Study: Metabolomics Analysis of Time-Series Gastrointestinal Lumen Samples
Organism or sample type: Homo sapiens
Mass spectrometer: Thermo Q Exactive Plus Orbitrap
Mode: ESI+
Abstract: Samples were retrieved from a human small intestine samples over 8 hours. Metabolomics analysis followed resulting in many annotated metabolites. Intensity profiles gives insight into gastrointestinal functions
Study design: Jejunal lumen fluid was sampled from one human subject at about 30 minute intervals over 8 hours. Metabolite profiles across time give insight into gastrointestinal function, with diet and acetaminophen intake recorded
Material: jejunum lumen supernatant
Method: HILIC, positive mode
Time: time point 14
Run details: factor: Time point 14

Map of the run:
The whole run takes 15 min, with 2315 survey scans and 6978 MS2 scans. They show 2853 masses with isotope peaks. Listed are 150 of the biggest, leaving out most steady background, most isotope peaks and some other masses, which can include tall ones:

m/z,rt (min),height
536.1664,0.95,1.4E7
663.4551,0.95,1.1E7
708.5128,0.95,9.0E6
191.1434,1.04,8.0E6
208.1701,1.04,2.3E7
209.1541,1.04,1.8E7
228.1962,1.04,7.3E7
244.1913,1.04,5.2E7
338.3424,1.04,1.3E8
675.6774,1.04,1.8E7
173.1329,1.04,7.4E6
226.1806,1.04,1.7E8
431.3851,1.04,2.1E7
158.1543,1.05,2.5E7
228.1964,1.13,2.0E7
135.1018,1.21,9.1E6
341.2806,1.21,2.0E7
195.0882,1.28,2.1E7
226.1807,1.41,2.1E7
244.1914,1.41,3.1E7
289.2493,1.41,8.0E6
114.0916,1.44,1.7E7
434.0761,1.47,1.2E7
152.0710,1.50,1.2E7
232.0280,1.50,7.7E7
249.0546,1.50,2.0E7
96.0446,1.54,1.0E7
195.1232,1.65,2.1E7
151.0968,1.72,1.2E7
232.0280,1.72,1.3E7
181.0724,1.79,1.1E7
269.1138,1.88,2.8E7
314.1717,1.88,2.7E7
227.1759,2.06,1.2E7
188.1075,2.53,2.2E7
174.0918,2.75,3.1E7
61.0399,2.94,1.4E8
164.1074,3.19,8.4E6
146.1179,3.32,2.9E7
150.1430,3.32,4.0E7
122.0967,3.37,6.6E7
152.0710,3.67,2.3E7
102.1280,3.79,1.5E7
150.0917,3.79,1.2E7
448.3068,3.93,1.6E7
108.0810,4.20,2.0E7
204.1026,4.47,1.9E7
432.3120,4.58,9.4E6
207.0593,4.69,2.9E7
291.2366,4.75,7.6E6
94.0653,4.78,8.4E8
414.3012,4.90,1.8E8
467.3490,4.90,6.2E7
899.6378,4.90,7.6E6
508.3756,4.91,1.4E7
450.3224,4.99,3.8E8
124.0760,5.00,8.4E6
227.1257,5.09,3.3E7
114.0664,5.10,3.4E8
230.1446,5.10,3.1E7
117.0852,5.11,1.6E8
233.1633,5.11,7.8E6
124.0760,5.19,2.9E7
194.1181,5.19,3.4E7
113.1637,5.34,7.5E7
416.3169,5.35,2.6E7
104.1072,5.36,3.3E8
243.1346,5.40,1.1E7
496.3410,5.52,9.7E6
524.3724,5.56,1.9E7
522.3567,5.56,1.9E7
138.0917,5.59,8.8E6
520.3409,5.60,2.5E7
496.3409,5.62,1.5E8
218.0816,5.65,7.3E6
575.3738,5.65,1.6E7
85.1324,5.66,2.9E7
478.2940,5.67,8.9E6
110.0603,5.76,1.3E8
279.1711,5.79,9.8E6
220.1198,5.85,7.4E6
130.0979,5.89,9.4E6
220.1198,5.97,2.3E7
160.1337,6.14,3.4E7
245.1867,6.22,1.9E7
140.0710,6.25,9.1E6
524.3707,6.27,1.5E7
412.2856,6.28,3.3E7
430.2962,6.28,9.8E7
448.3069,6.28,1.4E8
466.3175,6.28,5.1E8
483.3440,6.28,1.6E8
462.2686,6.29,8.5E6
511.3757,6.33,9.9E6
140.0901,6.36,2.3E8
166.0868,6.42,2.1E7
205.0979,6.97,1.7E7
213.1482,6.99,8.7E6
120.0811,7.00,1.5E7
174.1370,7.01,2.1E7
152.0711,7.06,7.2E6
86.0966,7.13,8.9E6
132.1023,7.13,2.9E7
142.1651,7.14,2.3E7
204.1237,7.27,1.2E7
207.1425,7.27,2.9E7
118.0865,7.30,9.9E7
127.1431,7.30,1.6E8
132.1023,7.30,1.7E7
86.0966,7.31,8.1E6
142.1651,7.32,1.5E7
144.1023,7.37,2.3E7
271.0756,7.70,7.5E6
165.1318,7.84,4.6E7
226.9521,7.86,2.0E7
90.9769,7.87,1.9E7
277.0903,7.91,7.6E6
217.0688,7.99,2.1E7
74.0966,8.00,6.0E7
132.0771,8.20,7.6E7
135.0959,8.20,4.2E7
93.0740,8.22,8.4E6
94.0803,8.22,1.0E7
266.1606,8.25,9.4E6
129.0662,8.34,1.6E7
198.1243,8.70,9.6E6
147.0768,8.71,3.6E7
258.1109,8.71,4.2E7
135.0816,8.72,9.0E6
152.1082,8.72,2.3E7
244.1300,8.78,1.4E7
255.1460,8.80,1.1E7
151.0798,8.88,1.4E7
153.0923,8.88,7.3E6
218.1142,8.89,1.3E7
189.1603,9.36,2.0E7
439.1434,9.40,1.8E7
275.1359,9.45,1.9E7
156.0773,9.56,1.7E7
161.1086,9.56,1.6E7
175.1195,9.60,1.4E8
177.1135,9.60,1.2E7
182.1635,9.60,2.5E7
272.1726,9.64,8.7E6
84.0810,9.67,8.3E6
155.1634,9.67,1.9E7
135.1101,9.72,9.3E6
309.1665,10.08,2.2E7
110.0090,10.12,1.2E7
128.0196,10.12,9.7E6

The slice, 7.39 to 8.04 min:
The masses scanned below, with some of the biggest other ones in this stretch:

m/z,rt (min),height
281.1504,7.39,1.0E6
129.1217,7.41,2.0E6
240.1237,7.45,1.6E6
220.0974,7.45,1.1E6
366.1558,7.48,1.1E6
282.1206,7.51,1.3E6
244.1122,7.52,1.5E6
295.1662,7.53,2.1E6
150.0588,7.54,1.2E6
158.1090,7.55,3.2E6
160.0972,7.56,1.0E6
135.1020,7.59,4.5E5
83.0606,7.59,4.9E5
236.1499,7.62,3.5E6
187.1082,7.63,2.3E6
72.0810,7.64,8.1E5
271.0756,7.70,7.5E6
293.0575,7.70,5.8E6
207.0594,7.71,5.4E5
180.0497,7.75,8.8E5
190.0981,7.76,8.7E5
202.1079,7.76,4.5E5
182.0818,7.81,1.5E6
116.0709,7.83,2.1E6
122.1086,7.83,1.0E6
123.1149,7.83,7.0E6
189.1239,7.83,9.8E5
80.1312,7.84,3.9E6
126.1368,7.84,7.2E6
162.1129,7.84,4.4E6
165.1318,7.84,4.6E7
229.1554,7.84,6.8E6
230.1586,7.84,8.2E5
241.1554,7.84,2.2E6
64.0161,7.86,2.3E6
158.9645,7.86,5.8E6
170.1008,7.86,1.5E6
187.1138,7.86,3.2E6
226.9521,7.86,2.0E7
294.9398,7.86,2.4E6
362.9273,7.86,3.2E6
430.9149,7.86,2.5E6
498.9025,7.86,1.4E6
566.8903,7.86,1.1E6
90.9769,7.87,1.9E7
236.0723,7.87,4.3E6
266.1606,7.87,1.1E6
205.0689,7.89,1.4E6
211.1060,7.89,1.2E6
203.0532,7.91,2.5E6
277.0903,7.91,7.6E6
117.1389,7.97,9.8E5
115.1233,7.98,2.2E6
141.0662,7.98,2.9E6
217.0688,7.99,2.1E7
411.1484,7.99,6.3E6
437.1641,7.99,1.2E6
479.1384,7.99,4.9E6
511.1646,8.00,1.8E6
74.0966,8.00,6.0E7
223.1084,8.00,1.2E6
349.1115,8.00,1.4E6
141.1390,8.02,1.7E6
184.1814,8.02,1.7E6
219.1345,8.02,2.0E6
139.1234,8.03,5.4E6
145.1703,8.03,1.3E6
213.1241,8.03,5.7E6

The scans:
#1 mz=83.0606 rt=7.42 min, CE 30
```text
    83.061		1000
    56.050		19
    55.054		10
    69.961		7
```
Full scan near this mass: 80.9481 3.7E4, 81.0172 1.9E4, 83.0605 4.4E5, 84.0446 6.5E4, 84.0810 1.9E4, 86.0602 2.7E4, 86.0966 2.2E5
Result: C4H7N2+; most likely C4H6N2 as [M+H]+. No structure assigned.
Chance of each structure for C4H6N2 [M+H]+:
- Fomepizole, Cc1cn[nH]c1: 0.33
- 4-methylimidazole, Cc1cnc[nH]1: 0.07
- 2-Methylimidazole, Cc1ncc[nH]1: 0.07
- other: 0.53
Fragment ions:
- 83.061 C4H7N2+ (precursor)
- 56.050 C3H6N+ (loss of HCN)

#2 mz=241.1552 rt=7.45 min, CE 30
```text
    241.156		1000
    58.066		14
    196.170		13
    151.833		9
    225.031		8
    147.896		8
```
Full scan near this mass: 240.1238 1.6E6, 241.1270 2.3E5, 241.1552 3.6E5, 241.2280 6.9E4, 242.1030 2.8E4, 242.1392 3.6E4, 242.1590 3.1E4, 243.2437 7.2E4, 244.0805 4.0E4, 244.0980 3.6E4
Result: Tentative composition C12H21N2O3+.

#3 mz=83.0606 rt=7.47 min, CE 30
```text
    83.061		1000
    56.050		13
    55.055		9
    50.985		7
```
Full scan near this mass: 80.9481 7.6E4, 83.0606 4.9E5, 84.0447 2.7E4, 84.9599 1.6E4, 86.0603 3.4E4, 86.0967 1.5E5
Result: C4H7N2+; most likely C4H6N2 as [M+H]+. No structure assigned.

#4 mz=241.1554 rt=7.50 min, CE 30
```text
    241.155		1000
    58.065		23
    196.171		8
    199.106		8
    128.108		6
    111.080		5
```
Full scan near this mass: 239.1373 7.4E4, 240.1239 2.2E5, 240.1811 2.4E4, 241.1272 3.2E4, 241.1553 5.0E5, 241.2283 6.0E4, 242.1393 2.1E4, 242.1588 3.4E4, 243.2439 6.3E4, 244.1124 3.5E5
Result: Tentative composition C12H21N2O3+.
Fragment ions:
- 241.155 C12H21N2O3+ (precursor)
- 128.108 C7H14NO+
- 111.080 C7H11O+
- 58.065 C3H8N+

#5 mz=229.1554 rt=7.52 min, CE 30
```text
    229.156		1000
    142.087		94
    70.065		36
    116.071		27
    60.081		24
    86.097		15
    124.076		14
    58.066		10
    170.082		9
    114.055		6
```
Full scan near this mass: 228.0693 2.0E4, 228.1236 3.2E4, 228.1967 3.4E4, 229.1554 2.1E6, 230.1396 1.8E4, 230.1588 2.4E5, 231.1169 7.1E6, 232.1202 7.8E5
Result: [M]+ of C11H21N2O3; best candidate, uncertain: Tmap, CC(C(=O)N1CCCC1C(=O)[O-])[N+](C)(C)C. Likely class: Carboxylic acids and derivatives.
Chance of each structure for C11H20N2O3 [M]+:
- Tmap, CC(C(=O)N1CCCC1C(=O)[O-])[N+](C)(C)C: 0.70
- other: 0.30
Fragment ions:
- 229.156 C11H21N2O3+ (precursor)
- 170.082 C8H12NO3+ (loss of C3H9N)
- 142.087 C7H12NO2+ (loss of C4H9NO)
- 124.076 C7H10NO+
- 116.071 C5H10NO2+
- 114.055 C5H8NO2+
- 86.097 C5H12N+
- 70.065 C4H8N+
- 60.081 C3H10N+
- 58.066 C3H8N+

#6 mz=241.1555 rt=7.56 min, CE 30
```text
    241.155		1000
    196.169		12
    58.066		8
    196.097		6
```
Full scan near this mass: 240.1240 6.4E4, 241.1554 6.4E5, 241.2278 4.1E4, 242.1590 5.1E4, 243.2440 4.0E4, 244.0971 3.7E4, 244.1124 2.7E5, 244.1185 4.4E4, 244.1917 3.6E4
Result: C12H21N2O3+; most likely C12H20N2O3 as [M+H]+. No structure assigned. This scan alone may not settle the call.
Fragment ions:
- 241.155 C12H21N2O3+ (precursor)
- 196.097 C10H14NO3+ (loss of C2H7N)
- 58.066 C3H8N+

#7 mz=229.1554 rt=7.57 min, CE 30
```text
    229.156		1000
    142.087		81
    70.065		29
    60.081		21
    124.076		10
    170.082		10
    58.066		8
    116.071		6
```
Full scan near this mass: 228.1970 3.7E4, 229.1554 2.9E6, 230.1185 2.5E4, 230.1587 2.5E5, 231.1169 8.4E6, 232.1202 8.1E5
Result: Likely Tmap, CC(C(=O)N1CCCC1C(=O)[O-])[N+](C)(C)C (C11H21N2O3, [M]+). Likely class: Carboxylic acids and derivatives.
Chance of each structure for C11H20N2O3 [M]+:
- Tmap, CC(C(=O)N1CCCC1C(=O)[O-])[N+](C)(C)C: 0.71
- other: 0.29
Fragment ions:
- 229.156 C11H21N2O3+ (precursor)
- 170.082 C8H12NO3+ (loss of C3H9N)
- 142.087 C7H12NO2+ (loss of C4H9NO)
- 124.076 C7H10NO+
- 116.071 C5H10NO2+
- 70.065 C4H8N+ pyrrolinium (proline/pyrrolidine immonium)
- 60.081 C3H10N+ protonated trimethylamine
- 58.066 C3H8N+

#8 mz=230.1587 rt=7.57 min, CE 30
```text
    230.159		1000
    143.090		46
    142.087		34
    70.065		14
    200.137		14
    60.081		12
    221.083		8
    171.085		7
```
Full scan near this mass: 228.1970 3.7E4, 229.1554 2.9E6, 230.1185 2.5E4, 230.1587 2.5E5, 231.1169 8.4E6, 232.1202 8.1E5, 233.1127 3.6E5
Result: The ion is C11H21N2O3+. What was isolated is the M+1 isotope of that ion.

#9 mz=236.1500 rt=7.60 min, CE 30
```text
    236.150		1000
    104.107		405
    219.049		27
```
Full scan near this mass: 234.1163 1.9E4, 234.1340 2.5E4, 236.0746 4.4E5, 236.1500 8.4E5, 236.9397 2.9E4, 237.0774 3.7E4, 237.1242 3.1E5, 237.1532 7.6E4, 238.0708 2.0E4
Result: Tentative composition C10H22NO5+.
Chance of each structure for C10H22NO5 [M]+:
- C[N+](C)(C)CCOC1OC(CO)C(O)C1O (in silico): 0.09
- C[N+](C)(C)CCOC1OCC(O)C(O)C1O (in silico): 0.06
- other: 0.85
Fragment ions:
- 236.150 C10H22NO5+ (precursor)
- 104.107 C5H14NO+

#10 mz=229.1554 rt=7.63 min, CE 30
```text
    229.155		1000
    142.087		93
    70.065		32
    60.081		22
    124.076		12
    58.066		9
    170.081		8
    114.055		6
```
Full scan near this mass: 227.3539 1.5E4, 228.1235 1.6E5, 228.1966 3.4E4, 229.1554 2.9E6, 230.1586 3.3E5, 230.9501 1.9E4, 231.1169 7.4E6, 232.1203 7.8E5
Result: Likely Tmap, CC(C(=O)N1CCCC1C(=O)[O-])[N+](C)(C)C (C11H21N2O3, [M]+). Likely class: Carboxylic acids and derivatives.
Chance of each structure for C11H20N2O3 [M]+:
- Tmap, CC(C(=O)N1CCCC1C(=O)[O-])[N+](C)(C)C: 0.71
- other: 0.29
Fragment ions:
- 229.155 C11H21N2O3+ (precursor)
- 170.081 C8H12NO3+ (loss of C3H9N)
- 142.087 C7H12NO2+ (loss of C4H9NO)
- 124.076 C7H10NO+
- 114.055 C5H8NO2+
- 70.065 C4H8N+ pyrrolinium (proline/pyrrolidine immonium)
- 60.081 C3H10N+ protonated trimethylamine
- 58.066 C3H8N+

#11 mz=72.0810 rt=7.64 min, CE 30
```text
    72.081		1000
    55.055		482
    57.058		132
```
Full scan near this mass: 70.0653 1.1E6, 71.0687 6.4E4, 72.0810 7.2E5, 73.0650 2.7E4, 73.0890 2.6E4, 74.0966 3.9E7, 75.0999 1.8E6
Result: Tentative composition C4H10N+.
Fragment ions:
- 72.081 C4H10N+ (precursor)
- 55.055 C4H7+ (loss of NH3)

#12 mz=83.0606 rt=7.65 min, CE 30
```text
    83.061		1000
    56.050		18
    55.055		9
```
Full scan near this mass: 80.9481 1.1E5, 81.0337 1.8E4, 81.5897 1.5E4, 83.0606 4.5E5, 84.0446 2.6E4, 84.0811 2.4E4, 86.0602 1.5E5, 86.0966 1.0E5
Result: C4H7N2+; most likely C4H6N2 as [M+H]+. No structure assigned.
Chance of each structure for C4H6N2 [M+H]+:
- Fomepizole, Cc1cn[nH]c1: 0.35
- 4-methylimidazole, Cc1cnc[nH]1: 0.05
- N-methylpyrazole, Cn1cccn1: 0.04
- 5-methyl-1H-pyrazole, Cc1ccn[nH]1: 0.03
- 1-Methylimidazole, Cn1ccnc1: 0.03
- other: 0.50
Fragment ions:
- 83.061 C4H7N2+ (precursor)
- 56.050 C3H6N+ (loss of HCN)

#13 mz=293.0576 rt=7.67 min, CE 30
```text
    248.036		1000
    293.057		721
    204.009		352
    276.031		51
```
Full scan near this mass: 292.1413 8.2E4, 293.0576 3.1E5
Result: Likely 3-(Cystein-S-yl)paracetamol, CC(=O)Nc1ccc(O)c(SCC(N)C(=O)O)c1 (C11H14N2O4S, [M+Na]+).
Chance of each structure for C11H14N2O4S [M+Na]+:
- 3-(Cystein-S-yl)paracetamol, CC(=O)Nc1ccc(O)c(SCC(N)C(=O)O)c1: 0.75
- other: 0.25
Fragment ions:
- 293.057 C11H14N2NaO4S+ (precursor)
- 276.031 C11H11NNaO4S+ (loss of NH3)
- 248.036 C10H11NNaO3S+ (loss of CH3NO)
- 204.009 C8H7NNaO2S+ (loss of C3H7NO2)

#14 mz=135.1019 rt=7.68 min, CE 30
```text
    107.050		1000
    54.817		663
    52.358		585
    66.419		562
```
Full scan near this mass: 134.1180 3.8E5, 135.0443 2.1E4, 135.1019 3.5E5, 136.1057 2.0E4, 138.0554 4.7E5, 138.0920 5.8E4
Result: The ion is C6H15O3+. This scan alone may not settle the call. Some main peaks are unassigned, so the spectrum may be mixed.

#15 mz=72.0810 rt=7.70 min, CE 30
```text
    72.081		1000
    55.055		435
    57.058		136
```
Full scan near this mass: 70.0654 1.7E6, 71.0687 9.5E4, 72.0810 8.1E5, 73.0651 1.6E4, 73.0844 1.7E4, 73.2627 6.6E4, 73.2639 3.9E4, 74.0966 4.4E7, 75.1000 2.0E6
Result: The ion is C4H10N+.
Fragment ions:
- 72.081 C4H10N+ (precursor)
- 55.055 C4H7+ (loss of NH3)

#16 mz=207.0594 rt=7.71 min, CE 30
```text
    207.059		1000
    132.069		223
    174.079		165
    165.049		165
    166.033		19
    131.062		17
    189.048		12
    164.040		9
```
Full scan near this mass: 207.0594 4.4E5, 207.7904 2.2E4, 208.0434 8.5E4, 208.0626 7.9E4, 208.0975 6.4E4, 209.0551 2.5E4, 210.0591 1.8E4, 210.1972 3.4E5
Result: C10H11N2OS+; most likely C10H10N2OS as [M+H]+. No structure assigned. Likely class: Indoles and derivatives.
Fragment ions:
- 207.059 C10H11N2OS+ (precursor)
- 189.048 C10H9N2S+ (loss of H2O)
- 174.079 C10H10N2O+•
- 166.033 C8H8NOS+ (loss of C2H3N)
- 165.049 C8H9N2S+ (loss of C2H2O)
- 132.069 C8H8N2+•
- 131.062 C8H7N2+ (loss of C2H4OS)

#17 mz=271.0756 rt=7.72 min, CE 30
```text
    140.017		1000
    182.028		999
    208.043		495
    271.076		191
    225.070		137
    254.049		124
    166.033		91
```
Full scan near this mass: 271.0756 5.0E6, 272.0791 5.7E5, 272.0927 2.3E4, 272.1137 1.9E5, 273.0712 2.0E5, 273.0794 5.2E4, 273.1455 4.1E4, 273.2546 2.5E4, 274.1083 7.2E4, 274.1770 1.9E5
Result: Appears at about the same time as scan 13, and the two masses fit one molecule, C11H14N2O4S, as [M+Na]+ there and [M+H]+ here. Likely 3-(Cystein-S-yl)paracetamol, CC(=O)Nc1ccc(O)c(SCC(N)C(=O)O)c1 (C11H14N2O4S, [M+H]+). Likely class: Carboxylic acids and derivatives.
Chance of each structure for C11H14N2O4S [M+H]+:
- 3-(Cystein-S-yl)paracetamol, CC(=O)Nc1ccc(O)c(SCC(N)C(=O)O)c1: 0.74
- CC(=O)Nc1ccc(O)cc1SCC(N)C(=O)O: 0.04
- other: 0.22
Fragment ions:
- 271.076 C11H15N2O4S+ (precursor)
- 254.049 C11H12NO4S+ (loss of NH3)
- 225.070 C10H13N2O2S+ (loss of CH2O2)
- 208.043 C10H10NO2S+ (loss of CH5NO2)
- 182.028 C8H8NO2S+ from *Sc1cc(NC(C)=O)ccc1O
- 166.033 C8H8NOS+
- 140.017 C6H6NOS+

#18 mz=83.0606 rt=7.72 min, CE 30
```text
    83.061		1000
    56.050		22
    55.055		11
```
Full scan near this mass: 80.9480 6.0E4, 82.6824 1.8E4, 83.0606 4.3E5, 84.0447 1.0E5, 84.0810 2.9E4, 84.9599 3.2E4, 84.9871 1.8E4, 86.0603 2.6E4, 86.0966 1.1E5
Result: C4H7N2+; most likely C4H6N2 as [M+H]+. No structure assigned.
Chance of each structure for C4H6N2 [M+H]+:
- Fomepizole, Cc1cn[nH]c1: 0.35
- 4-methylimidazole, Cc1cnc[nH]1: 0.05
- N-methylpyrazole, Cn1cccn1: 0.04
- 5-methyl-1H-pyrazole, Cc1ccn[nH]1: 0.03
- 1-Methylimidazole, Cn1ccnc1: 0.03
- other: 0.50
Fragment ions:
- 83.061 C4H7N2+ (precursor)
- 56.050 C3H6N+ (loss of HCN)

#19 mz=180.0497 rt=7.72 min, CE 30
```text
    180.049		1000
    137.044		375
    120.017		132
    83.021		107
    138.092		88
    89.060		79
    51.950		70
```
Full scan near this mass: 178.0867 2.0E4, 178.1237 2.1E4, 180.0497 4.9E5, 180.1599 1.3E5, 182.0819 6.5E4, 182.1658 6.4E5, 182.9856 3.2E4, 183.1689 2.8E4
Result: C4H7N5NaO2+; most likely C4H7N5O2 as [M+Na]+. No structure assigned.
Fragment ions:
- 180.049 C4H7N5NaO2+ (precursor)
- 120.017 C3H3N3NaO+ (loss of CH4N2O)

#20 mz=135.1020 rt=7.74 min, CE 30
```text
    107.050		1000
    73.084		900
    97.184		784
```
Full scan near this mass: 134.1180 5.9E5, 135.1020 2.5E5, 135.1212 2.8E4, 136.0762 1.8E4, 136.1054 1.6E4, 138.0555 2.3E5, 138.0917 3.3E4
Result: The ion is C6H15O3+. This scan alone may not settle the call. Some main peaks are unassigned, so the spectrum may be mixed.

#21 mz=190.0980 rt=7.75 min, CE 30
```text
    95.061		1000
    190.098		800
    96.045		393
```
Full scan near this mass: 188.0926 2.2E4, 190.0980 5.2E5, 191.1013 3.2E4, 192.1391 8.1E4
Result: The ion is C10H12N3O+.
Fragment ions:
- 190.098 C10H12N3O+ (precursor)
- 96.045 C5H6NO+ (loss of C5H6N2)
- 95.061 C5H7N2+ (loss of C5H5NO)

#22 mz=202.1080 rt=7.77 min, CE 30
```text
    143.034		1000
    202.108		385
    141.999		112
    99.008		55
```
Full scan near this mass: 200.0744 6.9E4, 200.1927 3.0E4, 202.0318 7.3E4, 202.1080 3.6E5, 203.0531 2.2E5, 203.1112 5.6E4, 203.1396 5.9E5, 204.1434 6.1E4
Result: Tentative composition C9H16NO4+.
Fragment ions:
- 202.108 C9H16NO4+ (precursor)
- 143.034 C6H7O4+ (loss of C3H9N)
- 99.008 C4H3O3+

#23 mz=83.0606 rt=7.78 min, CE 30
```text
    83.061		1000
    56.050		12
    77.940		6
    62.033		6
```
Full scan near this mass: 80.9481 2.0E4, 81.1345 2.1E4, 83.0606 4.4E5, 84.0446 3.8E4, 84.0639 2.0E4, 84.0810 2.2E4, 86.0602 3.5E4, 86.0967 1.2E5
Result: C4H7N2+; most likely C4H6N2 as [M+H]+. No structure assigned.

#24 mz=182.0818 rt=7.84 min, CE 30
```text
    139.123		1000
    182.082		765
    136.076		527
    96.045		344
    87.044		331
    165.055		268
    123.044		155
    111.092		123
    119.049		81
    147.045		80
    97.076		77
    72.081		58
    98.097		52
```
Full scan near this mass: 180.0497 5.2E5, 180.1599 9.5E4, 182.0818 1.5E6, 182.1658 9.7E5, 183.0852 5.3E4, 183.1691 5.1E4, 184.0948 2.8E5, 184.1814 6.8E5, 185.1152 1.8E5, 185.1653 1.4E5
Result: The ion is C9H12NO3+. Likely class: Carboxylic acids and derivatives.
Fragment ions:
- 182.082 C9H12NO3+ (precursor)
- 165.055 C9H9O3+ (loss of NH3)
- 147.045 C9H7O2+ (loss of H2O + NH3)
- 136.076 C8H10NO+ (loss of CH2O2)
- 123.044 C7H7O2+ (loss of C2H5NO)
- 119.049 C8H7O+ (loss of CH5NO2)
- 98.097 C6H12N+ (loss of C3O3)
- 96.045 C5H6NO+ (loss of C4H6O2)
- 87.044 C4H7O2+ (loss of C5H5NO)

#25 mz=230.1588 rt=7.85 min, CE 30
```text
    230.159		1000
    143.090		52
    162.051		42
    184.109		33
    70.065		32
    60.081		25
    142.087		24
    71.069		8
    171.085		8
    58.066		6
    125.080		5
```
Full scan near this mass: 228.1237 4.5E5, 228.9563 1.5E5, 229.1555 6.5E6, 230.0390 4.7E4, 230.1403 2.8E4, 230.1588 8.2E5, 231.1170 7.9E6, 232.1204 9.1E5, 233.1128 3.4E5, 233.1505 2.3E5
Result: The ion is C11H21N2O3+. Likely class: Carboxylic acids and derivatives. What was isolated is the M+1 isotope of that ion.

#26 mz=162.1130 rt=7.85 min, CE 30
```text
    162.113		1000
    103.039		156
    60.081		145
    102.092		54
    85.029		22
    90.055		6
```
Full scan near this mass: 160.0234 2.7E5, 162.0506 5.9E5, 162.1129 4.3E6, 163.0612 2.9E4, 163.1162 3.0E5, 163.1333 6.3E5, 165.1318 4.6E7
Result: The ion is C7H16NO3+.
Fragment ions:
- 162.113 C7H16NO3+ (precursor)
- 103.039 C4H7O3+ (loss of C3H9N)
- 102.092 C5H12NO+ (loss of C2H4O2)
- 90.055 C3H8NO2+ (loss of C4H8O)
- 85.029 C4H5O2+
- 60.081 C3H10N+

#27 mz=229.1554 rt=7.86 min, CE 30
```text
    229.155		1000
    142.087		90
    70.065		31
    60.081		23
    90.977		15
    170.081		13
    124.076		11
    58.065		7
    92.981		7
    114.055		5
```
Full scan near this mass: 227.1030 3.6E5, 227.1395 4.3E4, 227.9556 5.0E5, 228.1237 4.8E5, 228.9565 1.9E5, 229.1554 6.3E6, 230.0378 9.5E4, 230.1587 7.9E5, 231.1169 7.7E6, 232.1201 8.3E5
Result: [M]+ of C11H21N2O3; best candidate, uncertain: Tmap, CC(C(=O)N1CCCC1C(=O)[O-])[N+](C)(C)C. Likely class: Carboxylic acids and derivatives.
Chance of each structure for C11H20N2O3 [M]+:
- Tmap, CC(C(=O)N1CCCC1C(=O)[O-])[N+](C)(C)C: 0.70
- other: 0.30
Fragment ions:
- 229.155 C11H21N2O3+ (precursor)
- 170.081 C8H12NO3+ (loss of C3H9N)
- 142.087 C7H12NO2+ (loss of C4H9NO)
- 124.076 C7H10NO+
- 114.055 C5H8NO2+
- 70.065 C4H8N+
- 60.081 C3H10N+
- 58.065 C3H8N+

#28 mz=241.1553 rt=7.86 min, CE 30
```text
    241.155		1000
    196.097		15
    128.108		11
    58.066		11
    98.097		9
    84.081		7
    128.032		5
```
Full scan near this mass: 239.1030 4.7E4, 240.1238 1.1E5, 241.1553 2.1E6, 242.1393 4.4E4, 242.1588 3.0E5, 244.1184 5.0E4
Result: The ion is C12H21N2O3+. Likely class: Carboxylic acids and derivatives.
Fragment ions:
- 241.155 C12H21N2O3+ (precursor)
- 196.097 C10H14NO3+ (loss of C2H7N)
- 128.108 C7H14NO+
- 98.097 C6H12N+
- 84.081 C5H10N+
- 58.066 C3H8N+

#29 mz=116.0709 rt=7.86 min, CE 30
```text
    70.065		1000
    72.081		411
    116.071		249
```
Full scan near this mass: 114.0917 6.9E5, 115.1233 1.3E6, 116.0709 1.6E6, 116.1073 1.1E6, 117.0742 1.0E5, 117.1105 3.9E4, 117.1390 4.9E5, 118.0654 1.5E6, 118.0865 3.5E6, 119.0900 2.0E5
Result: This mass peaks at the same time as that of scan 5, whose fragments include this mass, so it may be a piece broken off in the ion source. Going by this scan only: Likely Proline, O=C(O)C1CCCN1 (C5H9NO2, [M+H]+). Likely class: Carboxylic acids and derivatives.
Chance of each structure for C5H9NO2 [M+H]+:
- Proline, O=C(O)C1CCCN1: 0.86
- other: 0.14
Fragment ions:
- 116.071 C5H10NO2+ (precursor)
- 72.081 C4H10N+ (loss of CO2)
- 70.065 C4H8N+ pyrrolinium (proline/pyrrolidine immonium)

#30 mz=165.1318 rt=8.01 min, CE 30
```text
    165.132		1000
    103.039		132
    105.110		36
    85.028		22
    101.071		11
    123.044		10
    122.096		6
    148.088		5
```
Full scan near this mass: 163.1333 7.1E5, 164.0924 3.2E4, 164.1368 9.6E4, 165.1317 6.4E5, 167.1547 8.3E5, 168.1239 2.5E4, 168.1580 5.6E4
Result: Losses from the precursor: C2H4O2 to 105.110. No confident formula. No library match.

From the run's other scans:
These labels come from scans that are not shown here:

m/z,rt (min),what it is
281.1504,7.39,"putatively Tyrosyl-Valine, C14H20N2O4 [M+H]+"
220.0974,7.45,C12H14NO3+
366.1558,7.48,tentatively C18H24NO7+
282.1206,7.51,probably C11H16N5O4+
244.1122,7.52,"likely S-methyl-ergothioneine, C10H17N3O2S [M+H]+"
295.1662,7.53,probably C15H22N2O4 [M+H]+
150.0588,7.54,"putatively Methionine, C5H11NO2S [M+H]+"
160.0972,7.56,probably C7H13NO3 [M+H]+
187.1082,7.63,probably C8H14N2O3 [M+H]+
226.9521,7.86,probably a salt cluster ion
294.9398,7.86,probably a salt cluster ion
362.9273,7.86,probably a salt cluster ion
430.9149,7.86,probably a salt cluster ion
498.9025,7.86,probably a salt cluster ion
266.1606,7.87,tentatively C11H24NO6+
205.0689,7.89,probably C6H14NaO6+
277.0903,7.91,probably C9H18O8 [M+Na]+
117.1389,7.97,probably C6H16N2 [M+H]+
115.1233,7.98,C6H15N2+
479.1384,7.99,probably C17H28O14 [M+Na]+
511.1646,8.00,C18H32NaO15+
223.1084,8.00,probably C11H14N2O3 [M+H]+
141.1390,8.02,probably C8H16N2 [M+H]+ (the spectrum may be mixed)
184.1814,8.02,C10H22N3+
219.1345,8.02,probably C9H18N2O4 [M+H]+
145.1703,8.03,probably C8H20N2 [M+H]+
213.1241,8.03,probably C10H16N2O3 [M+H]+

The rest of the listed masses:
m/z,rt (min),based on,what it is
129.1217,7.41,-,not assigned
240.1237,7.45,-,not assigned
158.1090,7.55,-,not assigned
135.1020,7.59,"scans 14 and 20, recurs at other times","probably C6H15O3+ (the spectrum may be mixed) (perhaps background, or a peak's tail)"
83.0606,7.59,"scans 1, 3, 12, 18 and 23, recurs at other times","probably C4H6N2 [M+H]+ (perhaps background, or a peak's tail)"
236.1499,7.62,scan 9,tentatively C10H22NO5+
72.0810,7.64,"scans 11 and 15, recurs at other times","tentatively C4H10N+ (perhaps background, or a peak's tail)"
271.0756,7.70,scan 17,"likely 3-(Cystein-S-yl)paracetamol, C11H14N2O4S [M+H]+"
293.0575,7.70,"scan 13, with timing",probably [M+Na]+ of the molecule that gives 271.0756 (likely 3-(Cystein-S-yl)paracetamol)
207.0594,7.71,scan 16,probably C10H10N2OS [M+H]+
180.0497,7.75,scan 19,probably C4H7N5O2 [M+Na]+
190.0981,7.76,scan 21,C10H12N3O+
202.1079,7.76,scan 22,tentatively C9H16NO4+
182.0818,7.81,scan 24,C9H12NO3+
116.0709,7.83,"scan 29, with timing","likely Proline, C5H9NO2 [M+H]+, though it may just be an in-source fragment of the molecule that gives 229.1554 (likely Tmap)"
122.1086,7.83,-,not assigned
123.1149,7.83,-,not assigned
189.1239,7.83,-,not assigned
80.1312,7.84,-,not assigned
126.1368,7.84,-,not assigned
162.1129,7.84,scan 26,C7H16NO3+
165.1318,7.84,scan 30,not assigned
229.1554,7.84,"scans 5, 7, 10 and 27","likely Tmap, C11H21N2O3 [M]+"
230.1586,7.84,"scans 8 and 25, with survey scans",probably an isotope peak of 229.1554
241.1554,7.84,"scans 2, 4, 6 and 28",probably C12H20N2O3 [M+H]+
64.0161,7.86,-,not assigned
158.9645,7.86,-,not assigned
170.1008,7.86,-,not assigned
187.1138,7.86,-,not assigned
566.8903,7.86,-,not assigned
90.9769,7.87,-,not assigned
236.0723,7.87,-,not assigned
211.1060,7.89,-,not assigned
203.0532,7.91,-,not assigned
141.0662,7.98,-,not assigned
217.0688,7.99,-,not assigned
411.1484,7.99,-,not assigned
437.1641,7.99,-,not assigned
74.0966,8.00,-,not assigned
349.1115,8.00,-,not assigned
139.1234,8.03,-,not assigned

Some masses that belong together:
- At 7.70 min, 2 masses probably come from one molecule, likely 3-(Cystein-S-yl)paracetamol (C11H14N2O4S): 271.0756 [M+H]+ and 293.0575 [M+Na]+.